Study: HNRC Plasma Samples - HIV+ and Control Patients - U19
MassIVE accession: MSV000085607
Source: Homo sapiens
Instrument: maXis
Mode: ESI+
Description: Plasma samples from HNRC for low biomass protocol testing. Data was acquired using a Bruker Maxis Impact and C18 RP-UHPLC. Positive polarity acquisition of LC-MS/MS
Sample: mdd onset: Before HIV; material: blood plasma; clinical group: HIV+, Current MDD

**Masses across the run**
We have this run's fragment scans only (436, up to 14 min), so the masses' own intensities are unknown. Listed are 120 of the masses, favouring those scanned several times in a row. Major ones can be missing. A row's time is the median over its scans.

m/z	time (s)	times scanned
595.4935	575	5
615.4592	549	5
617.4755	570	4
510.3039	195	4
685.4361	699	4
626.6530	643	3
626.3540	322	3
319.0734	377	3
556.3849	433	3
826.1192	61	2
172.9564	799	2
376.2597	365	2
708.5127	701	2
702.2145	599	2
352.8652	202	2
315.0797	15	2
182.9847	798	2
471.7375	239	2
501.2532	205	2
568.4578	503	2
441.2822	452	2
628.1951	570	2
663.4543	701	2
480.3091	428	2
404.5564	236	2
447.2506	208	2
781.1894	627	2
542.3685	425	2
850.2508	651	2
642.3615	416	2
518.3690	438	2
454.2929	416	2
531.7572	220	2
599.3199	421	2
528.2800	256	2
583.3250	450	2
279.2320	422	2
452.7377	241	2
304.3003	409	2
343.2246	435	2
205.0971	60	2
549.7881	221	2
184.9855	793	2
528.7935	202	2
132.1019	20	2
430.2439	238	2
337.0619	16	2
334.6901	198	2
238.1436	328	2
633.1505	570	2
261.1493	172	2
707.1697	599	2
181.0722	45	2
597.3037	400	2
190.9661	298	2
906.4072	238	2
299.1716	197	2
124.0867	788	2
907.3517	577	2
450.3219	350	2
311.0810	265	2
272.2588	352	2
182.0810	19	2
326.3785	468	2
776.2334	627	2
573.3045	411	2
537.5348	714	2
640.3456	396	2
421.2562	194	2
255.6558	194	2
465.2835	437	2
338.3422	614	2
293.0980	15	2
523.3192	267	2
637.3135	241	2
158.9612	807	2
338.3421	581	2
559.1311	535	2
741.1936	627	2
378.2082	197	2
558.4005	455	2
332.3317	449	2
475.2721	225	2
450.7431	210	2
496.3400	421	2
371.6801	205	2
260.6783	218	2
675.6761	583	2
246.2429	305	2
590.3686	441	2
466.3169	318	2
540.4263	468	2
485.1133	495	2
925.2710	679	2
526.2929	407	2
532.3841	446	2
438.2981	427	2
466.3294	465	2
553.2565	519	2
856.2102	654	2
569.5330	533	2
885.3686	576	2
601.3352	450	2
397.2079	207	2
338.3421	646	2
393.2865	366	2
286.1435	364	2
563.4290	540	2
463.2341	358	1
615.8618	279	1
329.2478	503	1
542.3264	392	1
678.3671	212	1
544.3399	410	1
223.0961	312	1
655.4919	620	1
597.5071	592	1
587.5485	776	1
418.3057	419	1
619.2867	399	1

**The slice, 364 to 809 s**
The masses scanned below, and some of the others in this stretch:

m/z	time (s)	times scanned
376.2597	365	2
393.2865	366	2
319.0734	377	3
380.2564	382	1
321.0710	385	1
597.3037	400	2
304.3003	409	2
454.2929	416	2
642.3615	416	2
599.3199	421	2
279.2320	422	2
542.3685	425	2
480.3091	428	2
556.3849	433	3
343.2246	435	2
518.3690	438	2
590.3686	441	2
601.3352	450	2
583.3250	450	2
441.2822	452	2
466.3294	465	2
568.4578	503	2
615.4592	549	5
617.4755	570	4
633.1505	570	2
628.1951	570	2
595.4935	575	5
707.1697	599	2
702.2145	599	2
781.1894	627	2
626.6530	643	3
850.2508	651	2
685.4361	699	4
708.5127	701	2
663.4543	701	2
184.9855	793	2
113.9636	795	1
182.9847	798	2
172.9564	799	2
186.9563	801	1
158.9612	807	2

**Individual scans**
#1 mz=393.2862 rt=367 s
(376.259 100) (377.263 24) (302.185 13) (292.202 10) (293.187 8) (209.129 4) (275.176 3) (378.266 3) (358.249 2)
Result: Tentatively CC(C)(C)C(=O)Nc1cc(NC(=O)C(C)(C)C)cc(NC(=O)C(C)(C)C)c1 (C21H33N3O3, [M+NH4]+). Estimated probability 0.67. Class: Benzene and substituted derivatives.
Peak formulas, by exact mass:
  376.259 = C21H34N3O3+ (loss of NH3)
  293.187 = C16H25N2O3+
  292.202 = C16H26N3O2+
  209.129 = C11H17N2O2+
Chance of each structure for C21H33N3O3 [M+NH4]+:
  CC(C)(C)C(=O)Nc1cc(NC(=O)C(C)(C)C)cc(NC(=O)C(C)(C)C)c1: 0.67
  N-[3,5-bis(2-methylbutanoylamino)phenyl]-2-methylbutanamide, CCC(C)C(=O)Nc1cc(NC(=O)C(C)CC)cc(NC(=O)C(C)CC)c1: 0.05
  other: 0.28

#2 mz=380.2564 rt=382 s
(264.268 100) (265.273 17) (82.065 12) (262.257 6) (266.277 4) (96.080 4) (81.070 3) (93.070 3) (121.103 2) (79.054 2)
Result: Composition C18H39NO5P+; not identified further. A better scan would help confirm this.

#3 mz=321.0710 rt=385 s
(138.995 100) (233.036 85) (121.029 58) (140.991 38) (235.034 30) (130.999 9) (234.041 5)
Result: [M+H]+ of C17H15ClO4; a weak lead is Fenofibric acid, CC(C)(Oc1ccc(C(=O)c2ccc(Cl)cc2)cc1)C(=O)O or something close to it. The selected precursor is its M+2 isotope peak. Estimated probability 0.54.

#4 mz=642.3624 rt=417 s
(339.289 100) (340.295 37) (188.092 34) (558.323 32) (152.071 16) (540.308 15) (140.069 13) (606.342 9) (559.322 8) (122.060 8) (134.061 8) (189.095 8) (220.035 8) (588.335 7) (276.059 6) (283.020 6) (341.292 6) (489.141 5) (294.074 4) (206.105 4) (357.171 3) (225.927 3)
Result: Low-mass fragments fit 152.071 C8H10NO2+, 122.060 C7H8NO+.

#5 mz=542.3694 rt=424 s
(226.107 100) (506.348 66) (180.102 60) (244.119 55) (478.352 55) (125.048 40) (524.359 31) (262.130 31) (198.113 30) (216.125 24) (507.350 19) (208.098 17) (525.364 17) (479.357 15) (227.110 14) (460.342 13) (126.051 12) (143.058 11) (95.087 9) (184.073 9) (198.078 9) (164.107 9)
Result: Ion C29H52NO8+, likely [M+H]+ of C29H51NO8; structure open. Estimated probability 0.76.
Peak formulas, by exact mass:
  525.364 = C29H51NO7+•
  524.359 = C29H50NO7+ (loss of H2O)
  506.348 = C29H48NO6+ (loss of 2 H2O)
  478.352 = C28H48NO5+ (loss of CH2O2 + H2O)
  460.342 = C28H46NO4+
  244.119 = C11H18NO5+
  226.107 = C11H16NO4+
  198.113 = C10H16NO3+
  180.102 = C10H14NO2+
  164.107 = C10H14NO+
  125.048 = C6H7NO2+•

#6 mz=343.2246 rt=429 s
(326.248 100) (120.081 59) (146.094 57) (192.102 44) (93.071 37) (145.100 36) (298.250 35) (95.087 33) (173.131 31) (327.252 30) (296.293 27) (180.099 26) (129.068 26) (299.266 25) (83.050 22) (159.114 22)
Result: Low-mass fragments fit 120.081 C8H10N+, 83.050 C5H7O+. Often a marker: 120.081 (phenylalanine immonium); isomers are possible.

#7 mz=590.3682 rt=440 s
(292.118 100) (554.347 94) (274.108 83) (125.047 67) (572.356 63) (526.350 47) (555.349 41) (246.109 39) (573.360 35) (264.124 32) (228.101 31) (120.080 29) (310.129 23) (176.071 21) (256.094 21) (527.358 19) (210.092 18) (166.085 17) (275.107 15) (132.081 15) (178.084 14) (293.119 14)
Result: Tentative composition C33H52NO8+. Estimated probability 0.67.
Peak formulas, by exact mass:
  572.356 = C33H50NO7+ (loss of H2O)
  554.347 = C33H48NO6+ (loss of 2 H2O)
  526.350 = C29H50O8+•
  310.129 = C15H20NO6+
  292.118 = C15H18NO5+
  275.107 = C19H15O2+
  274.108 = C15H16NO4+
  264.124 = C14H18NO4+
  256.094 = C12H16O6+•
  228.101 = C14H14NO2+
  176.071 = C10H10NO2+
  132.081 = C9H10N+
  125.047 = C6H7NO2+•
  120.080 = C8H10N+

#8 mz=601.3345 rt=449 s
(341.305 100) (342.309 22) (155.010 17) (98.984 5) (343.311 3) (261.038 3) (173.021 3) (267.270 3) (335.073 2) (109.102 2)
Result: Likely the lipid LPI 18:0 (C27H53O12P, [M+H]+). Estimated probability 0.78.
Peak formulas, by exact mass:
  341.305 = C21H41O3+
  155.010 = C3H8O5P+
  98.984 = H4O4P+

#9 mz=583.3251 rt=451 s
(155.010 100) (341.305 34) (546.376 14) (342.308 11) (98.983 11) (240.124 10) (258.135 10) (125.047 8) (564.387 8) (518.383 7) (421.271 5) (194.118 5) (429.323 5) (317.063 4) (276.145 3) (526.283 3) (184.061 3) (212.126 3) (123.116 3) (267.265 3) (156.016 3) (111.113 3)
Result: A weak lead: LPI 18:0, C27H53O12P, [M+H-H2O]+. Estimated probability 0.68.
Peak formulas, by exact mass:
  421.271 = C21H42O6P+
  341.305 = C21H41O3+
  317.063 = C9H18O10P+
  155.010 = C3H8O5P+
  98.983 = H4O4P+

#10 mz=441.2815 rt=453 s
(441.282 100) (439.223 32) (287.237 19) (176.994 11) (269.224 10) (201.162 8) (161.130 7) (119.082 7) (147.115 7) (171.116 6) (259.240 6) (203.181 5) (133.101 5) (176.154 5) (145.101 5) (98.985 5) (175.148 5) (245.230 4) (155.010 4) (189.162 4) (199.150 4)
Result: Low-mass fragments fit 171.116 C13H15+, 145.101 C11H13+, 133.101 C10H13+, 119.082 C4H11N2O2+.

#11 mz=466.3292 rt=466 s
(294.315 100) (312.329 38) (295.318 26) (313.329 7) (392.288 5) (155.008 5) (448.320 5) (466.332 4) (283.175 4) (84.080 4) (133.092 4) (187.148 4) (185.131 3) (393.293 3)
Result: Ion C23H49NO6P+, likely [M+H]+ of C23H48NO6P; structure open. Estimated probability 0.89. Class: Glycerophospholipids. A better scan would help confirm this.
Peak formulas, by exact mass:
  466.332 = C23H49NO6P+ precursor
  448.320 = C23H47NO5P+ (loss of H2O)
  294.315 = C20H40N+

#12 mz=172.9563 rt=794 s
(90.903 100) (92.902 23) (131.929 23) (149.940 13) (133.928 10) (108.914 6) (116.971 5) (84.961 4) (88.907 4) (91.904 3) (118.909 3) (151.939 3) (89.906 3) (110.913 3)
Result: Reads as inorganic or metal-containing ion. Estimated probability 0.80.

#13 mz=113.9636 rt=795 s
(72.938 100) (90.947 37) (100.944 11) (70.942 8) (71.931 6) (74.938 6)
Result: Reads as inorganic or metal-containing ion. Estimated probability 0.80.

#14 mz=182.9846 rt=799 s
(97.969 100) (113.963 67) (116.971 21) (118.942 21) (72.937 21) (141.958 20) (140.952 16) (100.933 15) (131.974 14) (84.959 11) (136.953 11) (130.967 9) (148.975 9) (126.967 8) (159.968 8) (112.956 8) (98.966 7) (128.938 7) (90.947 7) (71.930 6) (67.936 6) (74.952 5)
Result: Reads as inorganic or metal-containing ion. Estimated probability 0.80.

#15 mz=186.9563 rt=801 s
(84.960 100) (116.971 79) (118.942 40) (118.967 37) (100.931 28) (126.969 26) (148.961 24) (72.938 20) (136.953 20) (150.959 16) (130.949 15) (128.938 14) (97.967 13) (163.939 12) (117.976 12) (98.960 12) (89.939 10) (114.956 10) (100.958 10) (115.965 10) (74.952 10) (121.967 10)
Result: Reads as inorganic or metal-containing ion. Estimated probability 0.80.

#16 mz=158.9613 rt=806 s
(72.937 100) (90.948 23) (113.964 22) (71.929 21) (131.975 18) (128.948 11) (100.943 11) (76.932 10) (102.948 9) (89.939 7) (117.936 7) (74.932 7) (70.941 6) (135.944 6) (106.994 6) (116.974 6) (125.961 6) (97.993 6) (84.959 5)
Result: Reads as salt cluster ion. Estimated probability 0.80.

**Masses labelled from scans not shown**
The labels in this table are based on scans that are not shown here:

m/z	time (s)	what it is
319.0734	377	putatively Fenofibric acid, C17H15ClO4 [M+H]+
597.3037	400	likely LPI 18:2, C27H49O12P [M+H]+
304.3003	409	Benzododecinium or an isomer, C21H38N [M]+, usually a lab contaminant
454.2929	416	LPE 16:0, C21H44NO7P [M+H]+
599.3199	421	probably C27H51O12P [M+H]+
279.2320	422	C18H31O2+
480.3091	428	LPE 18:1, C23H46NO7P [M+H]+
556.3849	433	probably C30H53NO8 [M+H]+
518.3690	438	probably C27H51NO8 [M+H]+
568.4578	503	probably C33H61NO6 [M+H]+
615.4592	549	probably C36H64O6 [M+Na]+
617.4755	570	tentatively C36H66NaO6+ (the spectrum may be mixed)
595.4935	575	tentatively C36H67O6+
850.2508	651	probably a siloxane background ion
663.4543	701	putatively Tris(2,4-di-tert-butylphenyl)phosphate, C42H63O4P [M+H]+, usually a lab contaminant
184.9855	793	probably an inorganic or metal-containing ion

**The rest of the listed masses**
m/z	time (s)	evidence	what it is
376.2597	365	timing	probably [M+H]+ of the molecule that gives 393.2865 (C21H33N3O3), usually a lab contaminant
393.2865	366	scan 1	tentatively CC(C)(C)C(=O)Nc1cc(NC(=O)C(C)(C)C)cc(NC(=O)C(C)(C)C)c1, C21H33N3O3 [M+NH4]+, usually a lab contaminant
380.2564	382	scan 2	probably C18H39NO5P+
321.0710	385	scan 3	perhaps an isotope peak of C17H16ClO4+
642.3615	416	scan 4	unassigned
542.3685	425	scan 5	probably C29H51NO8 [M+H]+
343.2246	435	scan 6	unassigned
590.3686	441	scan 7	tentatively C33H52NO8+
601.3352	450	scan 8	likely LPI 18:0, C27H53O12P [M+H]+
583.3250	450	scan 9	tentatively LPI 18:0, C27H53O12P [M+H-H2O]+
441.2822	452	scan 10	unassigned
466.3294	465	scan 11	probably C23H48NO6P [M+H]+
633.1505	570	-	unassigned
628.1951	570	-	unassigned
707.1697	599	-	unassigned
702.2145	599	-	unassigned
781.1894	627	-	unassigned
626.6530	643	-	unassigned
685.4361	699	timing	probably [M+Na]+ of the molecule that gives 663.4543 (putatively Tris(2,4-di-tert-butylphenyl)phosphate), usually a lab contaminant
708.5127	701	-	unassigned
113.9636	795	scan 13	probably an inorganic or metal-containing ion
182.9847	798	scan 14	probably an inorganic or metal-containing ion
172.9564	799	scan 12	probably an inorganic or metal-containing ion
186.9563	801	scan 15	probably an inorganic or metal-containing ion
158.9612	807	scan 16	probably a salt cluster ion

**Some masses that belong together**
- At 366 s, 2 masses probably come from one molecule, tentatively CC(C)(C)C(=O)Nc1cc(NC(=O)C(C)(C)C)cc(NC(=O)C(C)(C)C)c1 (C21H33N3O3), usually a lab contaminant: 393.2865 [M+NH4]+ and 376.2597 [M+H]+.
- At 701 s, 2 masses probably come from one molecule, putatively Tris(2,4-di-tert-butylphenyl)phosphate (C42H63O4P), usually a lab contaminant: 663.4543 [M+H]+ and 685.4361 [M+Na]+.